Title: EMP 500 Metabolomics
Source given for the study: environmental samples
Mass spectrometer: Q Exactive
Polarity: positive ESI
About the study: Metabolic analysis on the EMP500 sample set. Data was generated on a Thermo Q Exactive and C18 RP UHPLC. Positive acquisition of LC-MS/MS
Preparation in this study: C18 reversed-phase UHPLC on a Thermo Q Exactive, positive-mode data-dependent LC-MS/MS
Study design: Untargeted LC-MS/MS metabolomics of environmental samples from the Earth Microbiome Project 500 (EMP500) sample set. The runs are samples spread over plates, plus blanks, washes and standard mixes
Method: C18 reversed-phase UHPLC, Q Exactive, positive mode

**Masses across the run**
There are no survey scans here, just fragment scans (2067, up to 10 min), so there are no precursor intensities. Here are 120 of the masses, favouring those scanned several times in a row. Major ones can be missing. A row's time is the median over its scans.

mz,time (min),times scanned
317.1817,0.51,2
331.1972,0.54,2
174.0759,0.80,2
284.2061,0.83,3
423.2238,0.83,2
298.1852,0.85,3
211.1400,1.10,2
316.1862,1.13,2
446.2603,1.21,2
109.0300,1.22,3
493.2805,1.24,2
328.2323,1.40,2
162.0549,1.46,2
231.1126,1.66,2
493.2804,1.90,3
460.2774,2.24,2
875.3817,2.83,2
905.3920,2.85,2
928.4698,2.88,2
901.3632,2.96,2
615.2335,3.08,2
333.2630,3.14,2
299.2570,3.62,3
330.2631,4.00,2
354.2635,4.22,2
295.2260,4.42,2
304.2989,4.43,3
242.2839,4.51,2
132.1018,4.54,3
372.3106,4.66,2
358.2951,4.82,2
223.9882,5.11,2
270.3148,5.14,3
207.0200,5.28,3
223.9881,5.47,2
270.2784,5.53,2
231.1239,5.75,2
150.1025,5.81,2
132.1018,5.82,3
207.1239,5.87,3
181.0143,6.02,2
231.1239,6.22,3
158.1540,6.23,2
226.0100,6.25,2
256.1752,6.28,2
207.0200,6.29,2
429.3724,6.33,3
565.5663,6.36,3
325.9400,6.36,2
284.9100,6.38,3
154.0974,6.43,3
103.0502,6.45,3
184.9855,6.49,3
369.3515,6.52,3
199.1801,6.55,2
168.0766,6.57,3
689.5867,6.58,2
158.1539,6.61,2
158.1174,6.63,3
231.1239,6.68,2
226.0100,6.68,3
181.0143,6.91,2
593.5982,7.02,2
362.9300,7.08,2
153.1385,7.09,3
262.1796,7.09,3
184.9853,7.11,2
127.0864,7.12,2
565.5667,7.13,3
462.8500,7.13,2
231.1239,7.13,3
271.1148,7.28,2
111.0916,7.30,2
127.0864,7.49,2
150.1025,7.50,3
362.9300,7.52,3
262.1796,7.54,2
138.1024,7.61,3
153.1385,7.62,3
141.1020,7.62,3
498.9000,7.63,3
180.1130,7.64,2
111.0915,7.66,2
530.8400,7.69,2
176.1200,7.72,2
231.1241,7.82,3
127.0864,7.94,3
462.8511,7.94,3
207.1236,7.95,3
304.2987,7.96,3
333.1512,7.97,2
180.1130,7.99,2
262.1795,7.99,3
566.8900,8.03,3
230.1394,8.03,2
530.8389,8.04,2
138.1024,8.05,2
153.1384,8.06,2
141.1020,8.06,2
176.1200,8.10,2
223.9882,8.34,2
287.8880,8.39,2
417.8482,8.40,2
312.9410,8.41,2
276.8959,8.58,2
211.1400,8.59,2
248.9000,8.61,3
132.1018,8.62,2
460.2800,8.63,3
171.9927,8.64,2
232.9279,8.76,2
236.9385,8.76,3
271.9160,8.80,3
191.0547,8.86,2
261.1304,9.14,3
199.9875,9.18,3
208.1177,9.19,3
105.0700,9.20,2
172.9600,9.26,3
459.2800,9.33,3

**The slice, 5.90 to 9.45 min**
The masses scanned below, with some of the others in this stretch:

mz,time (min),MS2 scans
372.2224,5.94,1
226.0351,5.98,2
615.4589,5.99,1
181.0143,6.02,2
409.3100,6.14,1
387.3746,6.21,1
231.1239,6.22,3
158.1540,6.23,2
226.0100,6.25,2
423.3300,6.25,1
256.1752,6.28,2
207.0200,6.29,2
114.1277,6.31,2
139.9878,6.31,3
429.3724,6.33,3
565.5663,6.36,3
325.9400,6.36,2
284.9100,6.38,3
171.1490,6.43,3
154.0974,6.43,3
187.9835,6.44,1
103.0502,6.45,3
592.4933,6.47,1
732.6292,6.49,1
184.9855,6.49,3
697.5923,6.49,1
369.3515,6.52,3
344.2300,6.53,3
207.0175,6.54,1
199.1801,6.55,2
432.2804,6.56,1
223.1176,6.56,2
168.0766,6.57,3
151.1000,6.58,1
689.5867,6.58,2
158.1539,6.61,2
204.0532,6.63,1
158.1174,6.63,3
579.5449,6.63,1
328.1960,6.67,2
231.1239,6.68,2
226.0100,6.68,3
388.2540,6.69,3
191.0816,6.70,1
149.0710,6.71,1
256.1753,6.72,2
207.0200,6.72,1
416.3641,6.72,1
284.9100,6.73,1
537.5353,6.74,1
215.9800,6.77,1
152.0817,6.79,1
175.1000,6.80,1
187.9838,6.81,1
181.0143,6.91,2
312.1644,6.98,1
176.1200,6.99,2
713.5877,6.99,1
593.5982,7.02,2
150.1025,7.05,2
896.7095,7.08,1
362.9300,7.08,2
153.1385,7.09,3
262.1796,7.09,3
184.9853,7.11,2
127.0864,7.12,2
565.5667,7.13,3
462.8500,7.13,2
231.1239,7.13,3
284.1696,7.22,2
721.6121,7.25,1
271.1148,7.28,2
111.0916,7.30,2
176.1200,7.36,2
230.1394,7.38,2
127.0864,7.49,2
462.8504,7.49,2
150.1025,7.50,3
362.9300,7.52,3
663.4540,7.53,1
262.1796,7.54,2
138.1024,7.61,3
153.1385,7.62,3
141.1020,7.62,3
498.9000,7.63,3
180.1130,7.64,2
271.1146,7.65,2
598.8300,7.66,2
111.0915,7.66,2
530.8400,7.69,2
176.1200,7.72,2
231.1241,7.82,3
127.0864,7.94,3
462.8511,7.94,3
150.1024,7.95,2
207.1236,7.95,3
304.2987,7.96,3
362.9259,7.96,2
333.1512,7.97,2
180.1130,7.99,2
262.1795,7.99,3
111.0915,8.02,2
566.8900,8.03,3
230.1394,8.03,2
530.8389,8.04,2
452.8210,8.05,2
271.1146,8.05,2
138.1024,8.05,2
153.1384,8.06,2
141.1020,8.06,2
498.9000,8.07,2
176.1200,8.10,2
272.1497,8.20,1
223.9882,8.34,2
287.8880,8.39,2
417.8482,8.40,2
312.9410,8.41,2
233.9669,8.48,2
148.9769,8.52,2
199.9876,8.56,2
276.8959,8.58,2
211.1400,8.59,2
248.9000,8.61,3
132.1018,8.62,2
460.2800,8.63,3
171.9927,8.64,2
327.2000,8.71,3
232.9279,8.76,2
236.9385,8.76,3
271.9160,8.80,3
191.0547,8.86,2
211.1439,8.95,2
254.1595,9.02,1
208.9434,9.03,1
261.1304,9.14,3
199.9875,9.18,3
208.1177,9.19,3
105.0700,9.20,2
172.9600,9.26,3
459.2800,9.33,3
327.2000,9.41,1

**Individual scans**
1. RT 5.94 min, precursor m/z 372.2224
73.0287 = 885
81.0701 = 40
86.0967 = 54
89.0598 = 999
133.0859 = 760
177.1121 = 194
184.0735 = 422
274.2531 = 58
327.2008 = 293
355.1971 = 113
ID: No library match. Candidate ion formulas, none certain: C15H34NO9+ 0.90. Mass differences fit NH3 to 355.1971, CH3NO to 327.2008. By mass alone: 133.0859 C6H13O3+, 89.0598 C4H9O2+, 86.0967 C5H12N+, 73.0287 C3H5O2+. Commonly read as 133.0859 (polyethylene glycol unit), 89.0598 (polyethylene glycol unit), though other structures fit.

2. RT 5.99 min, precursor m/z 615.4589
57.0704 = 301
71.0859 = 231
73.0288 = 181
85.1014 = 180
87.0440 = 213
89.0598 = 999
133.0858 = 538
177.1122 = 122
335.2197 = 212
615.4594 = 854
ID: Best ion formula, uncertain: C36H64NaO6+. A better scan would help confirm this. (p = 0.77)

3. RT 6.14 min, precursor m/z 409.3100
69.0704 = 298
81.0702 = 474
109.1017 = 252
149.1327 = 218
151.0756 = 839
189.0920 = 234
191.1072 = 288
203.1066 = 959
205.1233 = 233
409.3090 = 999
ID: Ion formula C28H41O2+; adduct and structure open. (p = 0.99).
Candidates for C28H42O3 [M+H-H2O]+, with the chance of each:
  13'-Hydroxy-gamma-tocotrienol, CC(=CCCC(C)=CCCC(C)=CCCC1(C)CCc2cc(O)c(C)c(C)c2O1)CO 0.12
  other 0.88

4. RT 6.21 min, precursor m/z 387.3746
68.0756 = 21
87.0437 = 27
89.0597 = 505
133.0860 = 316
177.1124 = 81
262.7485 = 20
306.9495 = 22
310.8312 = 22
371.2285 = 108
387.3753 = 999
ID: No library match. No confident formula. By mass alone: 133.0860 C6H13O3+, 89.0597 C4H9O2+, 87.0437 C4H7O2+. Commonly read as 133.0860 (polyethylene glycol unit), 89.0597 (polyethylene glycol unit), though other structures fit.

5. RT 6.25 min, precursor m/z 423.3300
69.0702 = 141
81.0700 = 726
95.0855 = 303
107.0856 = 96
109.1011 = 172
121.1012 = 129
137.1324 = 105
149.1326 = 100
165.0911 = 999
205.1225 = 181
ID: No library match. Candidate ion formulas, none certain: C22H47O7+ 0.79. The first would be C22H46O7 as [M+H]+. If C22H47O7+: fragments: 205.1225 C13H17O2+, 165.0911 C10H13O2+, 95.0855 C7H11+, 81.0700 C6H9+.

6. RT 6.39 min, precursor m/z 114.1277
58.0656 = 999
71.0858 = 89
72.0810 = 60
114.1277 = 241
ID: Ion C7H16N+, likely [M+H]+ of C7H15N; structure open. (p = 0.86)

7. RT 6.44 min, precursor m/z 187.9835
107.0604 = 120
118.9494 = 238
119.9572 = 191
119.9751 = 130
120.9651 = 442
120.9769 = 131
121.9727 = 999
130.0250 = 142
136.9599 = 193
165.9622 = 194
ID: Reads as inorganic or metal-containing ion. (p = 0.80)

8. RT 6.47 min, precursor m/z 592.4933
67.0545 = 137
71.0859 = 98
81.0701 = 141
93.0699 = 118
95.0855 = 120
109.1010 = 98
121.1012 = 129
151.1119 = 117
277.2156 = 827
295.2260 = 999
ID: Ion C36H66NO5+, likely [M+NH4]+ of C36H62O5; structure open. (p = 0.84)

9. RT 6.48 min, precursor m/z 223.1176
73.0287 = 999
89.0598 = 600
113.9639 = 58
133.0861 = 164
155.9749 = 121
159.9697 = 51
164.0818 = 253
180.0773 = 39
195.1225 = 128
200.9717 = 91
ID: Tentatively 2-[2-[2-(2-hydroxyethoxy)ethoxy]ethoxy]ethyl formate, O=COCCOCCOCCOCCO (C9H18O6, [M+H]+). (p = 0.52).
Candidates for C9H18O6 [M+H]+, with the chance of each:
  2-[2-[2-(2-hydroxyethoxy)ethoxy]ethoxy]ethyl formate, O=COCCOCCOCCOCCO 0.52
  other 0.48

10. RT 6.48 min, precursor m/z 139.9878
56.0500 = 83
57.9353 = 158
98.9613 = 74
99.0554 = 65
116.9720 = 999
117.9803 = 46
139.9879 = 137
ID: Reads as inorganic or metal-containing ion. A better scan would help confirm this. (p = 0.78)

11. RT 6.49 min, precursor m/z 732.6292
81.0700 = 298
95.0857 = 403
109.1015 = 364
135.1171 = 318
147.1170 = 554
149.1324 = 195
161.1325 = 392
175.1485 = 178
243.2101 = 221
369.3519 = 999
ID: Fragment formulas: 369.3519 C27H45+, 161.1325 C12H17+, 147.1170 C11H15+, 135.1171 C10H15+, 109.1015 C8H13+, 95.0857 C7H11+. Tentatively the lipid CE 22:5;O (C49H78O3, [M+NH4]+). (p = 0.76)

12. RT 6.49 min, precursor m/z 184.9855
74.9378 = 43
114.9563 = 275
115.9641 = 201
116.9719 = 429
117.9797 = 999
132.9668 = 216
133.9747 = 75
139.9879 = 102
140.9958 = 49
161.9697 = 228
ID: Reads as inorganic or metal-containing ion. (p = 0.80)

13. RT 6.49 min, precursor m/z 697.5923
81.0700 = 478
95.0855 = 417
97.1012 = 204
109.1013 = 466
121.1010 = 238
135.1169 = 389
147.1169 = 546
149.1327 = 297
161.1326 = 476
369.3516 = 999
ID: Appears at about the same time as scan 11, and together they fit one molecule, C49H78O3, as [M+NH4]+ there and [M+H-H2O]+ here. Going by this scan only: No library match. Candidate ion formulas, none certain: C49H77O2+ 0.29. By mass alone: 161.1326 C12H17+, 147.1169 C11H15+, 109.1013 C8H13+, 95.0855 C7H11+, 81.0700 C6H9+.

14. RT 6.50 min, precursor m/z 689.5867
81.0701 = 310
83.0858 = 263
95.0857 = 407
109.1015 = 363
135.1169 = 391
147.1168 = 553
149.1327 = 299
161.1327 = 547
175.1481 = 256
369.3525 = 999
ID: Probably CE 20:4;O, C47H76O3, as [M+H]+. (p = 0.76)

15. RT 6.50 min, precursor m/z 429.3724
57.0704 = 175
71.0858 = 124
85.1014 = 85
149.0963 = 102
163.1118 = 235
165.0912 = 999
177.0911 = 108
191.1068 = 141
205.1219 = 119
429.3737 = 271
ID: Ion formula C29H49O2+; adduct and structure open. (p = 0.99)

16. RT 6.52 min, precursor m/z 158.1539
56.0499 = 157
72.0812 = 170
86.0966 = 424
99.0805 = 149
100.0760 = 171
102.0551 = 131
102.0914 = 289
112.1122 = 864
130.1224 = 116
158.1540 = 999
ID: Ion C9H20NO+, likely [M+H]+ of C9H19NO; structure open. (p = 0.83)

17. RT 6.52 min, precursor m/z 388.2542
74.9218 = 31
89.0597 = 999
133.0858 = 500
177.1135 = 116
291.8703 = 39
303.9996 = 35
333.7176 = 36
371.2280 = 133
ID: [M+NH4]+ of C16H34O9, probably Octaethylene glycol, OCCOCCOCCOCCOCCOCCOCCOCCO. (p = 0.89).
Candidates for C16H34O9 [M+NH4]+, with the chance of each:
  Octaethylene glycol, OCCOCCOCCOCCOCCOCCOCCOCCO 0.89
  other 0.11

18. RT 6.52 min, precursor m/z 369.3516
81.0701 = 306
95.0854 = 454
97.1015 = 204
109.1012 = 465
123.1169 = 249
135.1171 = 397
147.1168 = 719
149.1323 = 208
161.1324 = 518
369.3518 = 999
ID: Assigned product ions: 161.1324 C12H17+, 147.1168 C11H15+, 109.1012 C8H13+, 95.0854 C7H11+. Ion formula C27H45+; adduct and structure open. (p = 1.00)

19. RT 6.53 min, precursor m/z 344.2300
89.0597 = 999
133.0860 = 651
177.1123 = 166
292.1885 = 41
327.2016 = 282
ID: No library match. No confident formula. By mass alone: 133.0860 C6H13O3+, 89.0597 C4H9O2+. Commonly read as 133.0860 (polyethylene glycol unit), 89.0597 (polyethylene glycol unit), though other structures fit.

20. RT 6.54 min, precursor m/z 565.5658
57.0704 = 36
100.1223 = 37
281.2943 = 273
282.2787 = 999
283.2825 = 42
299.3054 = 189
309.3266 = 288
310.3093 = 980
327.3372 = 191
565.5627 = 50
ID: Assigned product ions: 310.3093 C20H40NO+, 282.2787 C18H36NO+. [M+H]+ of C36H72N2O2; probably N-[2-(hexadecanoylamino)ethyl]octadecanamide, CCCCCCCCCCCCCCCCCC(=O)NCCNC(=O)CCCCCCCCCCCCCCC or a near isomer. (p = 0.73) Class: Fatty Acyls.

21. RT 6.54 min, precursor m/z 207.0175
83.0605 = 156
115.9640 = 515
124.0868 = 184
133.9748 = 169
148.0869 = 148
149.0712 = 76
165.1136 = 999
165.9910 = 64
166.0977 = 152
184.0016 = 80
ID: Reads as inorganic or metal-containing ion. A better scan would help confirm this. (p = 0.78)

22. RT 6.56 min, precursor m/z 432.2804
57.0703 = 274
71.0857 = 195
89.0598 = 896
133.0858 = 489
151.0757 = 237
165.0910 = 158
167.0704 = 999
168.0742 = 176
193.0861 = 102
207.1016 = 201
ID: Best ion formula, uncertain: C18H42NO10+. A better scan would help confirm this. (p = 0.83)

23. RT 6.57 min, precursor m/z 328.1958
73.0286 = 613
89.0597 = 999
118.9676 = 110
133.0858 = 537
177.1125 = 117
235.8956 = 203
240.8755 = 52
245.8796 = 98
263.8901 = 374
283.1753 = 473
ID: [M+NH4]+ of C13H26O8, probably O=COCCOCCOCCOCCOCCOCCO. (p = 0.73).
Candidates for C13H26O8 [M+NH4]+, with the chance of each:
  O=COCCOCCOCCOCCOCCOCCO 0.73
  other 0.27

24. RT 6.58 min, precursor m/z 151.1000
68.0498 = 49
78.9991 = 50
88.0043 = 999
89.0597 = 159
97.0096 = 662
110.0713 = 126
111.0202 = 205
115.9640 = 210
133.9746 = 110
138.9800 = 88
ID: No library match. No confident formula.

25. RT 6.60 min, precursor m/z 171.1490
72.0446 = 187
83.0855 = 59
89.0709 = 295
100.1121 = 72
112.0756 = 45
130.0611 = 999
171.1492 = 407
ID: Ion C9H19N2O+, likely [M+H]+ of C9H18N2O; structure open. Much of the strong signal is not assigned to this ion.

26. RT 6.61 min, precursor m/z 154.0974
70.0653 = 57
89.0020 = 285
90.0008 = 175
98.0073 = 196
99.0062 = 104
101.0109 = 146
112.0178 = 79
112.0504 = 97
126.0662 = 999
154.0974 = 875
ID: Fragment formulas: 126.0662 C5H8N3O+, 112.0504 C4H6N3O+, 70.0653 C4H8N+. Ion C7H12N3O+, likely [M+H]+ of C7H11N3O; structure open. (p = 0.81)

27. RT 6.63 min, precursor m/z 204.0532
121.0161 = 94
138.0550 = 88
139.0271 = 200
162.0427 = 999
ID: Ion C8H11KN3O+, likely [M+K]+ of C8H11N3O; structure open. Another ion of the same compound would help confirm this. (p = 0.83)

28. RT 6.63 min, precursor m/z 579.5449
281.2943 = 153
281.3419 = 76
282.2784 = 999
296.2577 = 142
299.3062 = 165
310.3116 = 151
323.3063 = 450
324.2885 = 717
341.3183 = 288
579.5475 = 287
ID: Fragments: 324.2885 C20H38NO2+, 323.3063 C20H39N2O+, 299.3062 C18H39N2O+, 282.2784 C18H36NO+. Ion C36H71N2O3+, likely [M+H]+ of C36H70N2O3; structure open. (p = 0.96).
Candidates for C36H70N2O3 [M+H]+, with the chance of each:
  CCCCCCCCCCCCCCCC(=O)NCCN(C(C)=O)C(=O)CCCCCCCCCCCCCCC (in silico) 0.22
  other 0.78

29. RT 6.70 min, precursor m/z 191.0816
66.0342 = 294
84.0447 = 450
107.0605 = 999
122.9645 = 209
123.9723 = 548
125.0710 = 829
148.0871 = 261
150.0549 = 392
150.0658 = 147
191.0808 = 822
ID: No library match. No confident formula. By mass alone: 125.0710 C6H9N2O+, 107.0605 C6H7N2+, 84.0447 C4H6NO+, 66.0342 C4H4N+. Commonly read as 84.0447 (glutamate or glutamine fragment), though other structures fit.

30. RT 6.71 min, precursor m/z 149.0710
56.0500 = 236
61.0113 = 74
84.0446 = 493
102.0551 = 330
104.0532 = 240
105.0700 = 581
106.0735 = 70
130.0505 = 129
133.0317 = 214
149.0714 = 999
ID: Best ion formula, uncertain: C8H9N2O+.

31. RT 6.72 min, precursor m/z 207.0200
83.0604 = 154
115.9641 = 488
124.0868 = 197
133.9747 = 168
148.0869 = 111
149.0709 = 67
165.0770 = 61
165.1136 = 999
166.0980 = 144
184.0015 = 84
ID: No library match. No confident formula.

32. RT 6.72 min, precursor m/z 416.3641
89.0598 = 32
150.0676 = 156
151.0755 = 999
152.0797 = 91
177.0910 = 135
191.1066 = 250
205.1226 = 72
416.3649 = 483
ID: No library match. Candidate ion formulas, none certain: C24H51NO2P+ 0.10.

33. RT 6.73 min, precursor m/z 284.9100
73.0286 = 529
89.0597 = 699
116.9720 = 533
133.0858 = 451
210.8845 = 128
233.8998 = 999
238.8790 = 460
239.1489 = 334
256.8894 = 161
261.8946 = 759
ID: Reads as inorganic or metal-containing ion. (p = 0.80)

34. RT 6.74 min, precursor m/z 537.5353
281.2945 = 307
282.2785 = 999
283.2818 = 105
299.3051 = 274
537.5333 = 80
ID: Peaks explained: 299.3051 C18H39N2O+, 282.2785 C18H36NO+, 281.2945 C18H37N2+. Tentatively N-[2-(hexadecanoylamino)ethyl]hexadecanamide, CCCCCCCCCCCCCCCC(=O)NCCNC(=O)CCCCCCCCCCCCCCC or a related isomer (C34H68N2O2, [M+H]+). (p = 0.68)

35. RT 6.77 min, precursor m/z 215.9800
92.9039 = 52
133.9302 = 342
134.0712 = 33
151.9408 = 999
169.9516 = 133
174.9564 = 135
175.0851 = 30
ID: Reads as inorganic or metal-containing ion. (p = 0.80)

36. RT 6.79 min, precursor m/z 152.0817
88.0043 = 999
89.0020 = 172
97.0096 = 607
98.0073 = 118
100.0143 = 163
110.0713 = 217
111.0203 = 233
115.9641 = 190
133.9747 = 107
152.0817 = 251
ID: Best ion formula, uncertain: C7H10N3O+. Much of the strong signal is not assigned to this ion.

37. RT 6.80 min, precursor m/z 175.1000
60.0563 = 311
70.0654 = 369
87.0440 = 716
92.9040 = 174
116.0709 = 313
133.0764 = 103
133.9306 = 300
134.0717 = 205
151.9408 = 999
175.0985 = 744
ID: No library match. No confident formula. By mass alone: 133.0764 C8H9N2+, 70.0654 C4H8N+. Commonly read as 70.0654 (proline immonium), though other structures fit.

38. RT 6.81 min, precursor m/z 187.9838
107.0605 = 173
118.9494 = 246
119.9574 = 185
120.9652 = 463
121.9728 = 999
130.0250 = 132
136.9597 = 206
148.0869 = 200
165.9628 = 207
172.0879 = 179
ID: Reads as inorganic or metal-containing ion. (p = 0.80)

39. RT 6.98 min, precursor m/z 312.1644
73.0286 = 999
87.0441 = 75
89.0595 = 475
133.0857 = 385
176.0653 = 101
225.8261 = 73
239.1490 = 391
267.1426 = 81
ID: Ion formula C12H26NO8+; adduct and structure open. (p = 0.97) Class: Carboxylic acids and derivatives.

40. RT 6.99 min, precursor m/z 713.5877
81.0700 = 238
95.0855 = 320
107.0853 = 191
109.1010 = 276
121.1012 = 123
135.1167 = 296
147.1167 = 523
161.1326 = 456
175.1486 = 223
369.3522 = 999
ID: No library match. Candidate ion formulas, none certain: C42H81O8+ 0.22; C49H77O3+ 0.17. By mass alone: 161.1326 C12H17+, 147.1167 C11H15+, 135.1167 C10H15+, 109.1010 C8H13+, 95.0855 C7H11+.

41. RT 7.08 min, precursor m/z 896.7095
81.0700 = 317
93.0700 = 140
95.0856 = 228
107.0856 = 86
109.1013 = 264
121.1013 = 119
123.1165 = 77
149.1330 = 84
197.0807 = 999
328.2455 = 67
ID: Best ion formula, uncertain: C59H94NO5+. (p = 0.50)

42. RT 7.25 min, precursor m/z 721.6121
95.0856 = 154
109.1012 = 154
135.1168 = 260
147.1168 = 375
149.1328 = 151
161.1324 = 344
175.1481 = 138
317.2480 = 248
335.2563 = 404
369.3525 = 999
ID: Assigned product ions: 369.3525 C27H45+, 335.2563 C21H35O3+, 317.2480 C21H33O2+, 161.1324 C12H17+, 147.1168 C11H15+, 135.1168 C10H15+. Best ion formula, uncertain: C48H81O4+. (p = 0.59)

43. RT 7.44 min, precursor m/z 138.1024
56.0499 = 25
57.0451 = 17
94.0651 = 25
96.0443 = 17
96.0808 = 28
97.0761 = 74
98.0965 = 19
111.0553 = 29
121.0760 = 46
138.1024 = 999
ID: Ion formula C7H12N3+; adduct and structure open. (p = 1.00)

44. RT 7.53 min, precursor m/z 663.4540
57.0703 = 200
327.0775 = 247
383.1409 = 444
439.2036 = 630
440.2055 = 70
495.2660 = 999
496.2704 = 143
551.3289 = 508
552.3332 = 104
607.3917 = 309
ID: [M+H]+ of Tris(2,4-di-tert-butylphenyl)phosphate (C42H63O4P); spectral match. CC(C)(C)c1ccc(OP(=O)(Oc2ccc(C(C)(C)C)cc2C(C)(C)C)Oc2ccc(C(C)(C)C)cc2C(C)(C)C)c(C(C)(C)C)c1

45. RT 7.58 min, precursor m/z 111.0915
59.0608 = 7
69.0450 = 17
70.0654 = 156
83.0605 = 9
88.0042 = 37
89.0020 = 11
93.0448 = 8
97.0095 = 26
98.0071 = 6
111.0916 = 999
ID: Fragments: 83.0605 C4H7N2+, 70.0654 C4H8N+, 69.0450 C3H5N2+, 59.0608 C2H7N2+. Ion formula C6H11N2+; adduct and structure open. (p = 1.00)

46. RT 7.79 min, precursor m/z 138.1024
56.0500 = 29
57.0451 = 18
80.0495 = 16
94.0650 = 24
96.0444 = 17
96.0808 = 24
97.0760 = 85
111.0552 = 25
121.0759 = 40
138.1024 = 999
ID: Ion formula C7H12N3+; adduct and structure open. (p = 1.00)

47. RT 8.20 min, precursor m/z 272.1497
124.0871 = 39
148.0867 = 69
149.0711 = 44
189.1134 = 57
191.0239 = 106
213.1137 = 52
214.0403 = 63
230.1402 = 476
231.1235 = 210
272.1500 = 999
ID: Ion formula C14H18N5O+; adduct and structure open. Another ion of the same compound would help confirm this. (p = 0.96)

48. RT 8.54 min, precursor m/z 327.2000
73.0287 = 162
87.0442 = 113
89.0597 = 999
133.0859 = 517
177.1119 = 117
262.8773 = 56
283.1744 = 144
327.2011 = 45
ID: Peaks explained: 133.0859 C6H13O3+, 89.0597 C4H9O2+. heptaethylene glycol, OCCOCCOCCOCCOCCOCCOCCO or a close isomer (C14H30O8, [M+H]+). (p = 0.96).
Candidates for C14H30O8 [M+H]+, with the chance of each:
  heptaethylene glycol, OCCOCCOCCOCCOCCOCCOCCO 0.50
  other 0.50

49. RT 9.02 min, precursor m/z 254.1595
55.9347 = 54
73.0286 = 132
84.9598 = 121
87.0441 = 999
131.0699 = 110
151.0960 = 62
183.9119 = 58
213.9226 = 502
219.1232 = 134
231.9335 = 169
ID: Fragments: 219.1232 C10H19O5+, 151.0960 C6H15O4+, 131.0699 C6H11O3+, 87.0441 C4H7O2+, 73.0286 C3H5O2+. Ion C10H24NO6+, likely [M+NH4]+ of C10H20O6; structure open. (p = 0.99).
Candidates for C10H20O6 [M+NH4]+, with the chance of each:
  O=CCOCCOCCOCCOCCO 0.15
  2-[2-[2-(2-hydroxyethoxy)ethoxy]ethoxy]ethyl acetate, CC(=O)OCCOCCOCCOCCO (in silico) 0.03
  other 0.82

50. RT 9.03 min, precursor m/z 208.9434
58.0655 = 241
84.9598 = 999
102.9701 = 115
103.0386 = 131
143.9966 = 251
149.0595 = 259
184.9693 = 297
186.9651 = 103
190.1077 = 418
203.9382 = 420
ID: Reads as inorganic or metal-containing ion. (p = 0.80)

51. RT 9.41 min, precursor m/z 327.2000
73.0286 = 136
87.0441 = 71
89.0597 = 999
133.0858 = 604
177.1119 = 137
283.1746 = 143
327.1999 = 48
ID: heptaethylene glycol, OCCOCCOCCOCCOCCOCCOCCO or a close isomer (C14H30O8, [M+H]+). (p = 0.96). Class: Organooxygen compounds.
Candidates for C14H30O8 [M+H]+, with the chance of each:
  heptaethylene glycol, OCCOCCOCCOCCOCCOCCOCCO 0.50
  other 0.50

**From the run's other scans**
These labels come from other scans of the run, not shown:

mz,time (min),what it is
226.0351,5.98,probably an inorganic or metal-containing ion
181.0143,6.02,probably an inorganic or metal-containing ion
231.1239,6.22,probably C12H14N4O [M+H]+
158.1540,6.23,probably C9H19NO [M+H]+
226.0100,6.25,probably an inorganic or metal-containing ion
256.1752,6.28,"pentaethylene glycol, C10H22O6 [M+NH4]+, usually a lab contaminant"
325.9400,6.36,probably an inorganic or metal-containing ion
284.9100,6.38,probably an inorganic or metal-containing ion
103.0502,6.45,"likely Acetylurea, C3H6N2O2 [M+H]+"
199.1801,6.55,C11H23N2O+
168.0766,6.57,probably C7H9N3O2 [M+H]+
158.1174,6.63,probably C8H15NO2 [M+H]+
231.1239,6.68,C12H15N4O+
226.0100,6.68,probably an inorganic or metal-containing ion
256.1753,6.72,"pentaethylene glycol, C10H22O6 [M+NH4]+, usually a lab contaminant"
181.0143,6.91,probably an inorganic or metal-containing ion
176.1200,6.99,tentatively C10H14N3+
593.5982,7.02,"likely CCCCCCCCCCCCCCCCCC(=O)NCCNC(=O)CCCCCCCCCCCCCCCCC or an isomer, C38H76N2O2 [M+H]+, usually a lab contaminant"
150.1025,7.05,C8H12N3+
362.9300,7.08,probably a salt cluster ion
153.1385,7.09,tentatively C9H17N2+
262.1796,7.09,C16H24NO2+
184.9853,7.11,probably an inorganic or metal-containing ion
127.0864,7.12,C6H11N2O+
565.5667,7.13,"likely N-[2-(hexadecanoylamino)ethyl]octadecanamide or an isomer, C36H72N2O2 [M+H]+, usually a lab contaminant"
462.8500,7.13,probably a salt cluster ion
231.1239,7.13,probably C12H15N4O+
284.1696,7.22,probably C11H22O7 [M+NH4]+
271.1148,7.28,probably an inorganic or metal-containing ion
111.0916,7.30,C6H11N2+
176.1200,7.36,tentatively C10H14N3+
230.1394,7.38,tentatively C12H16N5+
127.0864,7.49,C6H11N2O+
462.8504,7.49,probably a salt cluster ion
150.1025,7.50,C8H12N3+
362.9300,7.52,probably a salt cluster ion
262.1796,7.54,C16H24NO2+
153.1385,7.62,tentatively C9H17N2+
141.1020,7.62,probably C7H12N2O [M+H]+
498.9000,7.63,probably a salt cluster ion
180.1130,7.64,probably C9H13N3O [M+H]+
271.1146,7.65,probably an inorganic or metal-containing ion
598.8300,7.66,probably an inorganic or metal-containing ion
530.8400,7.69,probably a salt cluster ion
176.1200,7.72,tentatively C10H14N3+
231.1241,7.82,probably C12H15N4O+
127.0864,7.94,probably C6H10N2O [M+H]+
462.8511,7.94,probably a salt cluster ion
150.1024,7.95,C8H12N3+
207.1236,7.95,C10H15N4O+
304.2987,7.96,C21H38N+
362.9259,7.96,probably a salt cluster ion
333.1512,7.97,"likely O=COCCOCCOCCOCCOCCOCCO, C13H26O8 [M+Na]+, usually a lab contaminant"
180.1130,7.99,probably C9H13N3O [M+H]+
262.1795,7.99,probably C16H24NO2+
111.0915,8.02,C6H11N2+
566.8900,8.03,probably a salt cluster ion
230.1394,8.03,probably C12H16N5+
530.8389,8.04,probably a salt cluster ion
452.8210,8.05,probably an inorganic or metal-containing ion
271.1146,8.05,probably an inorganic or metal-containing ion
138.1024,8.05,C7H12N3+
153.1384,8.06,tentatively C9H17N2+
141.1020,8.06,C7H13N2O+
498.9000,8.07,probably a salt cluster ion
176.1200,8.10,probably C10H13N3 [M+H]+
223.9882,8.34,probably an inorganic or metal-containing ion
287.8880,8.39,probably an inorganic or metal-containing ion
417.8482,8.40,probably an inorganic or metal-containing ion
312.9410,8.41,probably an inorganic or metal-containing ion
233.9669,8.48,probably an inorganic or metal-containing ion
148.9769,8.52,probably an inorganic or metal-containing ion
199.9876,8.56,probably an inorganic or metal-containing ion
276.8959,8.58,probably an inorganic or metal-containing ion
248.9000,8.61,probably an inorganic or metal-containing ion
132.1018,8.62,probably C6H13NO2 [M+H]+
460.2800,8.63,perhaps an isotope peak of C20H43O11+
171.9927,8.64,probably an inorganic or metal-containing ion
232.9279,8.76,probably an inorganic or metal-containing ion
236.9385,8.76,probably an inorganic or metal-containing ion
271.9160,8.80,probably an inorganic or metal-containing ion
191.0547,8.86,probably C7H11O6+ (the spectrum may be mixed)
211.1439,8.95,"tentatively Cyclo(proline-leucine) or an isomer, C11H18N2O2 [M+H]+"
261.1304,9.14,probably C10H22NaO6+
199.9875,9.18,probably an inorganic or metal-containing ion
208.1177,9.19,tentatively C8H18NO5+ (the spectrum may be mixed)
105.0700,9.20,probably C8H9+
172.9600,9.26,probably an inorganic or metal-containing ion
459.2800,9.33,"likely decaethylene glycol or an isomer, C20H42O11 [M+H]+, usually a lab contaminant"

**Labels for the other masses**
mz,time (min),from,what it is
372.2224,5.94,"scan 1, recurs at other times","unknown (perhaps background, or a peak's tail)"
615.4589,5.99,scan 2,tentatively C36H64NaO6+
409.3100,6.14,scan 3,C28H41O2+
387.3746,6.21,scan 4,unknown
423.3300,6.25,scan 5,unknown
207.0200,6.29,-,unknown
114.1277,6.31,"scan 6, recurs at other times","probably C7H15N [M+H]+ (perhaps background, or a peak's tail)"
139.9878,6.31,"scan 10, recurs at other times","probably an inorganic or metal-containing ion (perhaps background, or a peak's tail)"
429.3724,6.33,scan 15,C29H49O2+
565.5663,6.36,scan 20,"likely N-[2-(hexadecanoylamino)ethyl]octadecanamide or an isomer, C36H72N2O2 [M+H]+, usually a lab contaminant"
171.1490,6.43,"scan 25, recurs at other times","probably C9H18N2O [M+H]+ (the spectrum may be mixed) (perhaps background, or a peak's tail)"
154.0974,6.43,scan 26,probably C7H11N3O [M+H]+
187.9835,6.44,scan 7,probably an inorganic or metal-containing ion
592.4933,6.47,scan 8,probably C36H62O5 [M+NH4]+
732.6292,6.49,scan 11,"tentatively CE 22:5;O, C49H78O3 [M+NH4]+"
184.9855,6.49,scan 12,probably an inorganic or metal-containing ion
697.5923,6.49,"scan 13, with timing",probably [M+H-H2O]+ of the molecule that gives 732.6292 (tentatively CE 22:5;O)
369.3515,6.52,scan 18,C27H45+
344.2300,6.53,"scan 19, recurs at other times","unknown (perhaps background, or a peak's tail)"
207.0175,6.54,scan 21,probably an inorganic or metal-containing ion
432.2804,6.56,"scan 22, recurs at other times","tentatively C18H42NO10+ (perhaps background, or a peak's tail)"
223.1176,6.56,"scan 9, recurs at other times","tentatively 2-[2-[2-(2-hydroxyethoxy)ethoxy]ethoxy]ethyl formate, C9H18O6 [M+H]+, usually a lab contaminant (perhaps background, or a peak's tail)"
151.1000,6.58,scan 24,unknown
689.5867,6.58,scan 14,"likely CE 20:4;O, C47H76O3 [M+H]+"
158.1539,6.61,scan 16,probably C9H19NO [M+H]+
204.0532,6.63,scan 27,probably C8H11N3O [M+K]+
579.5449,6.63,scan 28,probably C36H70N2O3 [M+H]+
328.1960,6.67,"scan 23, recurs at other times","likely O=COCCOCCOCCOCCOCCOCCO, C13H26O8 [M+NH4]+, usually a lab contaminant (perhaps background, or a peak's tail)"
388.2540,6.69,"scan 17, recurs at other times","likely Octaethylene glycol, C16H34O9 [M+NH4]+, usually a lab contaminant (perhaps background, or a peak's tail)"
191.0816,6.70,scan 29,unknown
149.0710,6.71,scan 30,tentatively C8H9N2O+
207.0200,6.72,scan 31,unknown
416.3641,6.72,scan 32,unknown
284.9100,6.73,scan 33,probably an inorganic or metal-containing ion
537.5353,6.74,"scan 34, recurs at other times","tentatively N-[2-(hexadecanoylamino)ethyl]hexadecanamide or an isomer, C34H68N2O2 [M+H]+, usually a lab contaminant (perhaps background, or a peak's tail)"
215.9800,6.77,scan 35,probably an inorganic or metal-containing ion
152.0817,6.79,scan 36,tentatively C7H10N3O+ (the spectrum may be mixed)
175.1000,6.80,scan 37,unknown
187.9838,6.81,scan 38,probably an inorganic or metal-containing ion
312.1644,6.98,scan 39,C12H26NO8+
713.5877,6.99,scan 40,unknown
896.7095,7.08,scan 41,tentatively C59H94NO5+
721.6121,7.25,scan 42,tentatively C48H81O4+
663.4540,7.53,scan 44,"putatively Tris(2,4-di-tert-butylphenyl)phosphate, C42H63O4P [M+H]+, usually a lab contaminant"
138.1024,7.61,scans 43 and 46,C7H12N3+
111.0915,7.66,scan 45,C6H11N2+
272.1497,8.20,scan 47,probably C14H18N5O+
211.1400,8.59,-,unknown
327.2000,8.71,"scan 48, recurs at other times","heptaethylene glycol or an isomer, C14H30O8 [M+H]+, usually a lab contaminant (perhaps background, or a peak's tail)"
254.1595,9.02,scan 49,probably C10H20O6 [M+NH4]+
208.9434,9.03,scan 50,probably an inorganic or metal-containing ion
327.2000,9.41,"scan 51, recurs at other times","heptaethylene glycol or an isomer, C14H30O8 [M+H]+, usually a lab contaminant (perhaps background, or a peak's tail)"

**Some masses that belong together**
- At 6.49 min, 2 masses probably come from one molecule, tentatively CE 22:5;O (C49H78O3): 732.6292 [M+NH4]+ and 697.5923 [M+H-H2O]+.